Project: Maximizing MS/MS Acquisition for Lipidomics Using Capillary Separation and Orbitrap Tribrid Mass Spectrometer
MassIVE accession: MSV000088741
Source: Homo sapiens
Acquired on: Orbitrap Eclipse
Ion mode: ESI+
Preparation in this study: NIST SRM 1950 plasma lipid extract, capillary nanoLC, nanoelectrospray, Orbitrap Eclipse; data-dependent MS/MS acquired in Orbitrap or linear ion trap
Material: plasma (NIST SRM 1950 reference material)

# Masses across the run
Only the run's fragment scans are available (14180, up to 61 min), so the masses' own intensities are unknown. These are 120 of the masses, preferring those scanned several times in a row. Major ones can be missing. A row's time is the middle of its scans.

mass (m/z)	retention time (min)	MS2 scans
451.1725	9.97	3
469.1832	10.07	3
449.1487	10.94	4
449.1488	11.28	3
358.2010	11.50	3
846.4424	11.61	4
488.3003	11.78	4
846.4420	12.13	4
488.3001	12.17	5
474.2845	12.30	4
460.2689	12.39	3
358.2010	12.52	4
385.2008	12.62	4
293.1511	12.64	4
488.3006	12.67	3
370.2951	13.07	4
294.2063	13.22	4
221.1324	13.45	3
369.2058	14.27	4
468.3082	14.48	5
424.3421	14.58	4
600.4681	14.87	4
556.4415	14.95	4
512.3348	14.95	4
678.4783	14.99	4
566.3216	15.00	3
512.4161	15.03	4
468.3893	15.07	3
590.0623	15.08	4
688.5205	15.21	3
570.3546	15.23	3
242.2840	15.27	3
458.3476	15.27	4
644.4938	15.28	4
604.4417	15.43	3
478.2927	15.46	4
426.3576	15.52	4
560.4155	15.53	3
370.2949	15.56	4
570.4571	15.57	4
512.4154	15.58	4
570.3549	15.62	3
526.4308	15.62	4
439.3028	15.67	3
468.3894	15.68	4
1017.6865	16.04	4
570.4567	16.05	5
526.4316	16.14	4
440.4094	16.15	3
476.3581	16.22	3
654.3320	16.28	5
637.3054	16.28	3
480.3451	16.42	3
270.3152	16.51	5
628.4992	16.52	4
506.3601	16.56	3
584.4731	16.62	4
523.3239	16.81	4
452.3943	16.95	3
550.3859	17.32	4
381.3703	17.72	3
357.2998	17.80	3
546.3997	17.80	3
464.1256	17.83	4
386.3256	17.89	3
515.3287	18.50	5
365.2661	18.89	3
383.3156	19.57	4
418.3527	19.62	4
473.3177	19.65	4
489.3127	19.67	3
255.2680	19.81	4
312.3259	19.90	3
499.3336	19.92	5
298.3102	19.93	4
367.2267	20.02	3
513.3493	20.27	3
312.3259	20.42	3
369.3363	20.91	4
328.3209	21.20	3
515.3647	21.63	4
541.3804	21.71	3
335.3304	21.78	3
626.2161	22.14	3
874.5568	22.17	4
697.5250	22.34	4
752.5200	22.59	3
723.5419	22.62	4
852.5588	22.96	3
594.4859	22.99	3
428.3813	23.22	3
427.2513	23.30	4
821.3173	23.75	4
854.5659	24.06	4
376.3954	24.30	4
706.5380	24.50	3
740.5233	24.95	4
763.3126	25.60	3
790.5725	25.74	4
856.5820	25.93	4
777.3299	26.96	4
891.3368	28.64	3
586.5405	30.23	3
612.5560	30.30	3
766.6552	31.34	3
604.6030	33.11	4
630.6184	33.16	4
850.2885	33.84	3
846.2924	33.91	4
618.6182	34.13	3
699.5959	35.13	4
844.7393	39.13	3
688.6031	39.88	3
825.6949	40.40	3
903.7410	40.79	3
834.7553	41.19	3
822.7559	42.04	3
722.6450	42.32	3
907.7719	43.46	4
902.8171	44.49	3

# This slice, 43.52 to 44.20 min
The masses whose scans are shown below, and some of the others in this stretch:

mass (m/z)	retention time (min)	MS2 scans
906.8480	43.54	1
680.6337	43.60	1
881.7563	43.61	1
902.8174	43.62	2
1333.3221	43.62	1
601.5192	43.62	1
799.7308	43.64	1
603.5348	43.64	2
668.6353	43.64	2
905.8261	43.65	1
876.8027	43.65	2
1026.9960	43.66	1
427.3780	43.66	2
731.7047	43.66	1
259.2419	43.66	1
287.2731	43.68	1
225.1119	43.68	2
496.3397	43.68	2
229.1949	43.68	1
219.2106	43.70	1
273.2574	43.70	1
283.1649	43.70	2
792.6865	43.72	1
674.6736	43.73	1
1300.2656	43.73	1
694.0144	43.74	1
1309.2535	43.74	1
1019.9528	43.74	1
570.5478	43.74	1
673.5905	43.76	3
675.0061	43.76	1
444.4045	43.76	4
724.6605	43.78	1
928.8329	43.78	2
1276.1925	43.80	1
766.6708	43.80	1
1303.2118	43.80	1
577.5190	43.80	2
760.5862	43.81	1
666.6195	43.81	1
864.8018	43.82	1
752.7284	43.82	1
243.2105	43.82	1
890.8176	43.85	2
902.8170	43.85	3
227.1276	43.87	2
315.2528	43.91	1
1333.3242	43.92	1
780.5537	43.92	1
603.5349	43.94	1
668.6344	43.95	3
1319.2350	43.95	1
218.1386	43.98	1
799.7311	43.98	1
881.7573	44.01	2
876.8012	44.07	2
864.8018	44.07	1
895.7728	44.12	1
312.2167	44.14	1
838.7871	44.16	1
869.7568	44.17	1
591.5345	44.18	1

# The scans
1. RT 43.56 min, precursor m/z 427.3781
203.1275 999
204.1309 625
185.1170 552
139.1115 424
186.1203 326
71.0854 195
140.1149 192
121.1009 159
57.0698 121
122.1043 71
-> Likely formula C26H50O4 ([M+H]+, ion C26H51O4+). Estimated probability 0.99. Likely class: Fatty Acyls.
Fragment ions: 203.1275: C10H19O4+ | 185.1170: C10H17O3+ | 139.1115: C9H15O+ | 121.1009: C9H13+ | 71.0854: C5H11+ | 57.0698: C4H9+
Ranked candidates for C26H50O4 [M+H]+: bis (2ethylhexyl) sebacate, CCCCC(CC)COC(=O)CCCCCCCCC(=O)OCC(CC)CCCC 10% | Dioctyl sebacate, CCCCCCCCOC(=O)CCCCCCCCC(=O)OCCCCCCCC 10% | bis(6-methylheptyl) decanedioate, CC(C)CCCCCOC(=O)CCCCCCCCC(=O)OCCCCCC(C)C 3% | none of these 77%

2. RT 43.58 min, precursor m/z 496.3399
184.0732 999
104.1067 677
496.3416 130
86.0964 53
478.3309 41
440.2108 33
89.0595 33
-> LPC 16:0, C24H50NO7P, [M+H]+; lysophosphatidylcholine by its class-specific fragments.
Fragment ions: 496.3416: C24H51NO7P+ (precursor) | 184.0732: C5H15NO4P+ | 104.1067: C5H14NO+ | 86.0964: C5H12N+

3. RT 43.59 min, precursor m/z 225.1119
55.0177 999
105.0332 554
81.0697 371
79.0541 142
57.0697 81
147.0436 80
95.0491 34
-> Ion formula C12H17O4+; adduct and structure open. Estimated probability 0.99.
Fragment ions: 147.0436: C9H7O2+ | 105.0332: C7H5O+ | 81.0697: C6H9+ | 79.0541: C6H7+ | 57.0697: C4H9+ | 55.0177: C3H3O+

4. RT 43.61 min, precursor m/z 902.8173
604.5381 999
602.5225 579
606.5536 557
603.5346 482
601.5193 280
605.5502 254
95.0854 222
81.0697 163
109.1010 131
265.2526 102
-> Lipid: TG 54:3 (C57H104O6, [M+NH4]+). Sum composition; the individual chains are not resolved.
Fragment ions: 605.5502: C39H73O4+ | 603.5346: C39H71O4+ | 601.5193: C39H69O4+ | 265.2526: C18H33O+ | 109.1010: C8H13+ | 95.0854: C7H11+ | 81.0697: C6H9+

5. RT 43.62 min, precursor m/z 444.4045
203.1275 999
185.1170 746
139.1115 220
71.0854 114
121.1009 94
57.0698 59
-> Ion formula C26H54NO4+; adduct and structure open. Estimated probability 1.00. Likely class: Fatty Acyls.
Fragment ions: 203.1275: C10H19O4+ | 185.1170: C10H17O3+ | 139.1115: C9H15O+ | 121.1009: C9H13+ | 71.0854: C5H11+ | 57.0698: C4H9+

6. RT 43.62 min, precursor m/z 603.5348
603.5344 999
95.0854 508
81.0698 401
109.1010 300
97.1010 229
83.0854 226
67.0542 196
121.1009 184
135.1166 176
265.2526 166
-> Ion formula C39H71O4+; adduct and structure open. Estimated probability 0.99. Likely class: Glycerolipids.
Fragment ions: 603.5344: C39H71O4+ (precursor) | 265.2526: C18H33O+ | 135.1166: C10H15+ | 121.1009: C9H13+ | 109.1010: C8H13+ | 97.1010: C7H13+ | 95.0854: C7H11+ | 83.0854: C6H11+ | 81.0698: C6H9+ | 67.0542: C5H7+

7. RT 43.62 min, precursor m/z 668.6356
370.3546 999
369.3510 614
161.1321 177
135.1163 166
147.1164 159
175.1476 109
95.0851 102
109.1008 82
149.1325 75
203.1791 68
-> CE 18:1, C45H78O2, [M+NH4]+; cholesteryl ester by its class-specific fragments.
Fragment ions: 369.3510: C27H45+ | 203.1791: C15H23+ | 175.1476: C13H19+ | 161.1321: C12H17+ | 149.1325: C11H17+ | 147.1164: C11H15+ | 135.1163: C10H15+ | 109.1008: C8H13+ | 95.0851: C7H11+

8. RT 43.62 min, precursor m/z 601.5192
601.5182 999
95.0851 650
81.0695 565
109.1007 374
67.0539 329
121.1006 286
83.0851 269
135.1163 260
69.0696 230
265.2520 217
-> Ion formula C39H69O4+; adduct and structure open. Estimated probability 0.99. Likely class: Glycerolipids.
Fragment ions: 601.5182: C39H69O4+ (precursor) | 265.2520: C18H33O+ | 135.1163: C10H15+ | 121.1006: C9H13+ | 109.1007: C8H13+ | 95.0851: C7H11+ | 83.0851: C6H11+ | 81.0695: C6H9+ | 69.0696: C5H9+ | 67.0539: C5H7+

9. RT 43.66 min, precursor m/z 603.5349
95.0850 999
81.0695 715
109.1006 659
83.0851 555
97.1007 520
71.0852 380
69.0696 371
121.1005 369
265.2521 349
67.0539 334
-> Ion formula C39H71O4+; adduct and structure open. Estimated probability 1.00.
Fragment ions: 265.2521: C18H33O+ | 121.1005: C9H13+ | 109.1006: C8H13+ | 97.1007: C7H13+ | 95.0850: C7H11+ | 83.0851: C6H11+ | 81.0695: C6H9+ | 71.0852: C5H11+ | 69.0696: C5H9+ | 67.0539: C5H7+

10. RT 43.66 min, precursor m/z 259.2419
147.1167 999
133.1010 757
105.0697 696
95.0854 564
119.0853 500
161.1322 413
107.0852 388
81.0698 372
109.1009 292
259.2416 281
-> Ion formula C19H31+; adduct and structure open. Estimated probability 1.00.
Fragment ions: 259.2416: C19H31+ (precursor) | 161.1322: C12H17+ (C7H14 lost) | 147.1167: C11H15+ | 133.1010: C10H13+ | 119.0853: C9H11+ | 109.1009: C8H13+ | 107.0852: C8H11+ | 105.0697: C8H9+ | 95.0854: C7H11+ | 81.0698: C6H9+

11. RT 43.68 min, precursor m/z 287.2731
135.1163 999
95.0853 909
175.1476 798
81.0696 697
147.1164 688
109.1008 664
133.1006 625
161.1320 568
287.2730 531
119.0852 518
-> Ion formula C21H35+; adduct and structure open. Estimated probability 0.99.
Fragment ions: 287.2730: C21H35+ (precursor) | 175.1476: C13H19+ | 161.1320: C12H17+ | 147.1164: C11H15+ | 135.1163: C10H15+ | 133.1006: C10H13+ | 119.0852: C9H11+ | 109.1008: C8H13+ | 95.0853: C7H11+ | 81.0696: C6H9+

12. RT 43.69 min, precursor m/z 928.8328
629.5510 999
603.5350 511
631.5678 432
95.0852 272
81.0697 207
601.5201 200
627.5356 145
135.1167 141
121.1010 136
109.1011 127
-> [M+NH4]+ of TG 56:4, C59H106O6 (rule-based lipid annotation).
Fragment ions: 603.5350: C39H71O4+ | 135.1167: C10H15+ | 121.1010: C9H13+ | 109.1011: C8H13+ | 95.0852: C7H11+ | 81.0697: C6H9+

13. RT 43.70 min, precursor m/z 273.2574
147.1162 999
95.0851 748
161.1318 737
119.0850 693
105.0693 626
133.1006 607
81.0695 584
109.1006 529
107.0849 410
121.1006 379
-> Ion formula C20H33+; adduct and structure open. Estimated probability 1.00.
Fragment ions: 161.1318: C12H17+ | 147.1162: C11H15+ | 133.1006: C10H13+ | 121.1006: C9H13+ | 119.0850: C9H11+ | 109.1006: C8H13+ | 107.0849: C8H11+ | 105.0693: C8H9+ | 95.0851: C7H11+ | 81.0695: C6H9+

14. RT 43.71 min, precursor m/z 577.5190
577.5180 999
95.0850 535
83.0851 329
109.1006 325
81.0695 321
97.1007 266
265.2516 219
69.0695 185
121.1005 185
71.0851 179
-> Ion formula C37H69O4+; adduct and structure open. Estimated probability 1.00. Likely class: Glycerolipids.
Fragment ions: 577.5180: C37H69O4+ (precursor) | 265.2516: C18H33O+ | 121.1005: C9H13+ | 109.1006: C8H13+ | 97.1007: C7H13+ | 95.0850: C7H11+ | 83.0851: C6H11+ | 81.0695: C6H9+ | 71.0851: C5H11+ | 69.0695: C5H9+

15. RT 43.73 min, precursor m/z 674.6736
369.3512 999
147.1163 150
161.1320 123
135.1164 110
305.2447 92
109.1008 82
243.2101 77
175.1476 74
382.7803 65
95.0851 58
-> By mass alone: 161.1320 C12H17+, 147.1163 C11H15+, 135.1164 C10H15+, 109.1008 C8H13+, 95.0851 C7H11+. Formula: undetermined. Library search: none.

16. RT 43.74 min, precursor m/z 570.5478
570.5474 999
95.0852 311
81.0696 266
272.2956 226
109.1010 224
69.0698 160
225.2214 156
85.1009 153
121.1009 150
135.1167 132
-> By mass alone: 135.1167 C10H15+, 121.1009 C9H13+, 109.1010 C8H13+, 95.0852 C7H11+, 85.1009 C6H13+, 81.0696 C6H9+, 69.0698 C5H9+. Formula: undetermined. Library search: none.

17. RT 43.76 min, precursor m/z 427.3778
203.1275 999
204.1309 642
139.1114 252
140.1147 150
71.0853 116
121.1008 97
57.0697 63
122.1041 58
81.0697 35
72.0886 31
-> Likely formula C26H50O4 ([M+H]+, ion C26H51O4+). Estimated probability 0.99. Likely class: Fatty Acyls.
Fragment ions: 203.1275: C10H19O4+ | 139.1114: C9H15O+ | 121.1008: C9H13+ | 71.0853: C5H11+ | 57.0697: C4H9+

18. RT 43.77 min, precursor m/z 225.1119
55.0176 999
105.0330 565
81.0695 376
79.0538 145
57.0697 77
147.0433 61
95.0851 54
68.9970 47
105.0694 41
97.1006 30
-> Ion formula C12H17O4+; adduct and structure open. Estimated probability 0.99.
Fragment ions: 147.0433: C9H7O2+ | 105.0694: C8H9+ | 105.0330: C7H5O+ | 95.0851: C7H11+ | 81.0695: C6H9+ | 79.0538: C6H7+ | 68.9970: C3HO2+ | 57.0697: C4H9+ | 55.0176: C3H3O+

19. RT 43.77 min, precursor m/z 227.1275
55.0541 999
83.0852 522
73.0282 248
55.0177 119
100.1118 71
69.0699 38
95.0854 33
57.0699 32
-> Ion formula C12H19O4+; adduct and structure open. Estimated probability 1.00.
Fragment ions: 83.0852: C6H11+ | 73.0282: C3H5O2+ | 55.0541: C4H7+ | 55.0177: C3H3O+

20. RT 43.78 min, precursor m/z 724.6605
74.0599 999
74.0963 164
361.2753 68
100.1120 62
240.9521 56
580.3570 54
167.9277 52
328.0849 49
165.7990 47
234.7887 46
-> By mass alone: 100.1120 C6H14N+, 74.0963 C4H12N+, 74.0599 C3H8NO+. Tentative formulas, best first: C48H86NO3+ 0.70. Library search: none.

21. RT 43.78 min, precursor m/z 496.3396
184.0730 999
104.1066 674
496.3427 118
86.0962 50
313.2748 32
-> [M+H]+ of LPC 16:0, C24H50NO7P (rule-based lipid annotation).
Fragment ions: 496.3427: C24H51NO7P+ (precursor) | 184.0730: C5H15NO4P+ | 104.1066: C5H14NO+ | 86.0962: C5H12N+

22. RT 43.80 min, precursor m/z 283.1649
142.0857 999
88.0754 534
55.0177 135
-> Ion formula probably C14H23N2O4+. Estimated probability 0.74.
Fragment ions: 142.0857: C7H12NO2+ | 88.0754: C4H10NO+ | 55.0177: C3H3O+

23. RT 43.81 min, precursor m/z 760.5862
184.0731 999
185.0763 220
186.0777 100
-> [M+H]+ of PC 34:1, C42H82NO8P (rule-based lipid annotation).
Fragment ions: 184.0731: C5H15NO4P+

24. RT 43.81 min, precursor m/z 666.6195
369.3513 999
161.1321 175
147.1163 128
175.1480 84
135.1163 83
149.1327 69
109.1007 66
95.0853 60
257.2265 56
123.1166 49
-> cholesteryl ester; CE 18:2; C45H76O2; [M+NH4]+.
Fragment ions: 369.3513: C27H45+ | 257.2265: C19H29+ | 175.1480: C13H19+ | 161.1321: C12H17+ | 149.1327: C11H17+ | 147.1163: C11H15+ | 135.1163: C10H15+ | 123.1166: C9H15+ | 109.1007: C8H13+ | 95.0853: C7H11+

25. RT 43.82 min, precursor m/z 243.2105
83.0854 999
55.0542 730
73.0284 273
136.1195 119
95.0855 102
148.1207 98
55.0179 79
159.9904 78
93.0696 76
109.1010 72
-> Ion formula C18H27+; adduct and structure open. Estimated probability 0.91.
Fragment ions: 109.1010: C8H13+ | 95.0855: C7H11+ | 93.0696: C7H9+ | 83.0854: C6H11+ | 55.0542: C4H7+

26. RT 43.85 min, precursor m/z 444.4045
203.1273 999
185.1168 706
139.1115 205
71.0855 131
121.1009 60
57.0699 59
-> Ion formula C26H54NO4+; adduct and structure open. Estimated probability 1.00.
Fragment ions: 203.1273: C10H19O4+ | 185.1168: C10H17O3+ | 139.1115: C9H15O+ | 121.1009: C9H13+ | 71.0855: C5H11+ | 57.0699: C4H9+

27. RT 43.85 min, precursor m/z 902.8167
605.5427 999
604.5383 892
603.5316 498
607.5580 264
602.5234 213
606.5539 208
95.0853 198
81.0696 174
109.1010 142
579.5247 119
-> [M+NH4]+ of TG 54:3, C57H104O6 (rule-based lipid annotation). Sum composition; the individual chains are not resolved.
Fragment ions: 603.5316: C39H71O4+ | 602.5234: C39H70O4+• | 109.1010: C8H13+ | 95.0853: C7H11+ | 81.0696: C6H9+

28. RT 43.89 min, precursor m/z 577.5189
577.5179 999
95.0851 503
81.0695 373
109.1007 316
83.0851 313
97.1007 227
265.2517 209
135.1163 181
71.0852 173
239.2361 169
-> Ion formula C37H69O4+; adduct and structure open. Estimated probability 1.00. Likely class: Glycerolipids.
Fragment ions: 577.5179: C37H69O4+ (precursor) | 265.2517: C18H33O+ | 239.2361: C16H31O+ | 135.1163: C10H15+ | 109.1007: C8H13+ | 97.1007: C7H13+ | 95.0851: C7H11+ | 83.0851: C6H11+ | 81.0695: C6H9+ | 71.0852: C5H11+

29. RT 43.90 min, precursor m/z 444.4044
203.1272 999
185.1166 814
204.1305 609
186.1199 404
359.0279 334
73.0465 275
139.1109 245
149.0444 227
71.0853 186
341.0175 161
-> Likely formula C26H50O4 ([M+NH4]+, ion C26H54NO4+). Estimated probability 0.99. Likely class: Fatty Acyls.
Fragment ions: 203.1272: C10H19O4+ | 185.1166: C10H17O3+ | 139.1109: C9H15O+ | 71.0853: C5H11+

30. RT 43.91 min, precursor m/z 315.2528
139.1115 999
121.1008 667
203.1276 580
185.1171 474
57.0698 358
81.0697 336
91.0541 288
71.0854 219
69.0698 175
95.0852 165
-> [M+H]+ of C18H34O4. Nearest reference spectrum Dibutyl sebacate, CCCCOC(=O)CCCCCCCCC(=O)OCCCC; the fit is partial, so an isomer is as likely. Belongs to Lipids and lipid-like molecules > Fatty Acyls.
Fragment ions: 203.1276: C10H19O4+ | 185.1171: C10H17O3+ | 139.1115: C9H15O+ | 121.1008: C9H13+ | 95.0852: C7H11+ | 81.0697: C6H9+ | 69.0698: C5H9+ | 57.0698: C4H9+

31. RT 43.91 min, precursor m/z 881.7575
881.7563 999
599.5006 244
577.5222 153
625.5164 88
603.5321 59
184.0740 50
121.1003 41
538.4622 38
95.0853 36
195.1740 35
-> Likely formula C55H102O6 ([M+Na]+, ion C55H102NaO6+). Estimated probability 0.94. Likely class: Glycerolipids.
Fragment ions: 881.7563: C55H102NaO6+ (precursor) | 625.5164: C39H70NaO4+ | 195.1740: C13H23O+ | 121.1003: C9H13+ | 95.0853: C7H11+

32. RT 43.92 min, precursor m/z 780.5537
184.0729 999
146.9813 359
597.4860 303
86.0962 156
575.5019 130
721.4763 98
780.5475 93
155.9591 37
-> Ion formula C42H80NNaO8P+; adduct and structure open. Estimated probability 0.99.
Fragment ions: 780.5475: C42H80NNaO8P+ (precursor) | 721.4763: C39H71NaO8P+ (C3H9N lost) | 575.5019: C37H67O4+ | 146.9813: C2H5NaO4P+ | 86.0962: C5H12N+

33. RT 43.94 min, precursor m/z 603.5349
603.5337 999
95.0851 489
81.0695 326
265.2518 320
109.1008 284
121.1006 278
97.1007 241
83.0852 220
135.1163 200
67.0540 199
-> Ion formula C39H71O4+; adduct and structure open. Estimated probability 1.00. Likely class: Glycerolipids.
Fragment ions: 603.5337: C39H71O4+ (precursor) | 265.2518: C18H33O+ | 135.1163: C10H15+ | 121.1006: C9H13+ | 109.1008: C8H13+ | 97.1007: C7H13+ | 95.0851: C7H11+ | 83.0852: C6H11+ | 81.0695: C6H9+ | 67.0540: C5H7+

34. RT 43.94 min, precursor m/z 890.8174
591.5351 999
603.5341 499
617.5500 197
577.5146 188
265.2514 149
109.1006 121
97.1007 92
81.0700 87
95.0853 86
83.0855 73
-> [M+NH4]+ of TG 53:2, C56H104O6 (rule-based lipid annotation). Sum composition; the individual chains are not resolved.
Fragment ions: 617.5500: C40H73O4+ | 603.5341: C39H71O4+ | 591.5351: C38H71O4+ | 265.2514: C18H33O+ | 109.1006: C8H13+ | 97.1007: C7H13+ | 95.0853: C7H11+ | 83.0855: C6H11+ | 81.0700: C6H9+

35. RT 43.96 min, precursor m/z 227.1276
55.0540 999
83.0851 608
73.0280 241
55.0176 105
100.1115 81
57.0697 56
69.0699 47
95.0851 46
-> Ion formula C12H19O4+; adduct and structure open. Estimated probability 1.00.
Fragment ions: 95.0851: C7H11+ | 83.0851: C6H11+ | 73.0280: C3H5O2+ | 69.0699: C5H9+ | 57.0697: C4H9+ | 55.0540: C4H7+ | 55.0176: C3H3O+

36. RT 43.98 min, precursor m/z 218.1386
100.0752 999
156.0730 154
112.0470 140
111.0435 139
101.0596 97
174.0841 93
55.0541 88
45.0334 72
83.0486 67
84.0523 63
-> Ion formula C10H20NO4+; adduct and structure open. Estimated probability 1.00.
Fragment ions: 111.0435: C6H7O2+ | 101.0596: C5H9O2+ | 100.0752: C5H10NO+ | 83.0486: C5H7O+ | 55.0541: C4H7+ | 45.0334: C2H5O+

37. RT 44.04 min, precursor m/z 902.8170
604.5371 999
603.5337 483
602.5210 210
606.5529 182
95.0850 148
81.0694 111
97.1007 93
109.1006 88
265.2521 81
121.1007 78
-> triacylglycerol; TG 54:3; C57H104O6; [M+NH4]+. Sum composition; the individual chains are not resolved.
Fragment ions: 603.5337: C39H71O4+ | 265.2521: C18H33O+ | 121.1007: C9H13+ | 109.1006: C8H13+ | 97.1007: C7H13+ | 95.0850: C7H11+ | 81.0694: C6H9+

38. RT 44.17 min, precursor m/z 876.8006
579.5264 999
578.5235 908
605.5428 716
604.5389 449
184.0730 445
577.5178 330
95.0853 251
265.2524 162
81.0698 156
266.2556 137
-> This mass peaks at the same time as that of scan 31, and the two masses fit one molecule, C55H102O6, as [M+Na]+ there and [M+NH4]+ here. Lipid: TG 52:2 (C55H102O6, [M+NH4]+).
Fragment ions: 604.5389: C39H72O4+• | 577.5178: C37H69O4+ | 265.2524: C18H33O+ | 95.0853: C7H11+ | 81.0698: C6H9+

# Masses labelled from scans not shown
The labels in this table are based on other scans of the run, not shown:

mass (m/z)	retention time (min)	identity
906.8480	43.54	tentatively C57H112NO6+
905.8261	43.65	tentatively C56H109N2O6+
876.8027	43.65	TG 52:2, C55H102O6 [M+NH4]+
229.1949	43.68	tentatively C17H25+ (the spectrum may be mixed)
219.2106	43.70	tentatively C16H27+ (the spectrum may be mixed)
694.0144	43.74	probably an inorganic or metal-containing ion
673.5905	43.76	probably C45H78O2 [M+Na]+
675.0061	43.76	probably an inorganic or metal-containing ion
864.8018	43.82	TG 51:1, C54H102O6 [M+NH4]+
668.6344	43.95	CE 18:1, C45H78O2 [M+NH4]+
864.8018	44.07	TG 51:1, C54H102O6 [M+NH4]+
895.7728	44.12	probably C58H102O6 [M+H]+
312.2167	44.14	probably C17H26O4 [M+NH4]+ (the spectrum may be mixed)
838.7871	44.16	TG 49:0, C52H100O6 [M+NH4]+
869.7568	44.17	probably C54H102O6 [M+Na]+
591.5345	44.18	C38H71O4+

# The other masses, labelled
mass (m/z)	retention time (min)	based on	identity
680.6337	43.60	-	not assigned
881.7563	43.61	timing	probably [M+Na]+ of the molecule that gives 876.8027 (TG 52:2)
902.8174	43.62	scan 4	TG 54:3, C57H104O6 [M+NH4]+
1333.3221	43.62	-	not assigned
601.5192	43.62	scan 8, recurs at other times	C39H69O4+ (perhaps background, or a peak's tail)
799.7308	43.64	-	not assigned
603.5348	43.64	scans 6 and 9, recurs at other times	C39H71O4+ (perhaps background, or a peak's tail)
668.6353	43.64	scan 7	CE 18:1, C45H78O2 [M+NH4]+
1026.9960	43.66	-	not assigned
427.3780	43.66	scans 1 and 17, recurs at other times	probably C26H50O4 [M+H]+ (perhaps background, or a peak's tail)
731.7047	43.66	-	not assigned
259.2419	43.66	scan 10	C19H31+
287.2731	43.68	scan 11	C21H35+
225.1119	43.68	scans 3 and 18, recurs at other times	C12H17O4+ (perhaps background, or a peak's tail)
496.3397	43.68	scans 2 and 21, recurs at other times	LPC 16:0, C24H50NO7P [M+H]+ (perhaps background, or a peak's tail)
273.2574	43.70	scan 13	C20H33+
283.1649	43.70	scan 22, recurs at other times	tentatively C14H23N2O4+ (perhaps background, or a peak's tail)
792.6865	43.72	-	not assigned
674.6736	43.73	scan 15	not assigned
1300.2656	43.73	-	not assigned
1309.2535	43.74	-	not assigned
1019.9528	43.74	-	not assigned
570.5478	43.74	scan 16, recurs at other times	not assigned (perhaps background, or a peak's tail)
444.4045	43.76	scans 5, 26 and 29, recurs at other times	probably C26H50O4 [M+NH4]+ (perhaps background, or a peak's tail)
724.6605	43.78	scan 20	not assigned
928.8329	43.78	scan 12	TG 56:4, C59H106O6 [M+NH4]+
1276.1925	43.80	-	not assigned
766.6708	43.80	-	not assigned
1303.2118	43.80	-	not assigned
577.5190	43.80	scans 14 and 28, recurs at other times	C37H69O4+ (perhaps background, or a peak's tail)
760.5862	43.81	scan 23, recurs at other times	PC 34:1, C42H82NO8P [M+H]+ (perhaps background, or a peak's tail)
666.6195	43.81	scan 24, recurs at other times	CE 18:2, C45H76O2 [M+NH4]+ (perhaps background, or a peak's tail)
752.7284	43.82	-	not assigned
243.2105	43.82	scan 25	C18H27+
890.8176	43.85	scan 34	TG 53:2, C56H104O6 [M+NH4]+
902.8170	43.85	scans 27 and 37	TG 54:3, C57H104O6 [M+NH4]+
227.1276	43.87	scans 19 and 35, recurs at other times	C12H19O4+ (perhaps background, or a peak's tail)
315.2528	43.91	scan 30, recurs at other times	tentatively Dibutyl sebacate or an isomer, C18H34O4 [M+H]+, usually a lab contaminant (perhaps background, or a peak's tail)
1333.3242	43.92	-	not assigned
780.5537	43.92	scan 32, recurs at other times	C42H80NNaO8P+ (perhaps background, or a peak's tail)
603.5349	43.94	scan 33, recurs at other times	C39H71O4+ (perhaps background, or a peak's tail)
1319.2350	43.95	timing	probably [2M+NH4]+ of the molecule that gives 668.6344 (CE 18:1)
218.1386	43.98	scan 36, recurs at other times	C10H20NO4+ (perhaps background, or a peak's tail)
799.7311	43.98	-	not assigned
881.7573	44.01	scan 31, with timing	probably [M+Na]+ of the molecule that gives 876.8012 (TG 52:2)
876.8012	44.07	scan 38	TG 52:2, C55H102O6 [M+NH4]+

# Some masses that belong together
- At 43.65 min, 2 masses probably come from one molecule, TG 52:2 (C55H102O6): 876.8027 [M+NH4]+ and 881.7563 [M+Na]+.
- At 43.95 min, 2 masses probably come from one molecule, CE 18:1 (C45H78O2): 668.6344 [M+NH4]+ and 1319.2350 [2M+NH4]+.
- At 44.07 min, 2 masses probably come from one molecule, TG 52:2 (C55H102O6): 876.8012 [M+NH4]+ and 881.7573 [M+Na]+.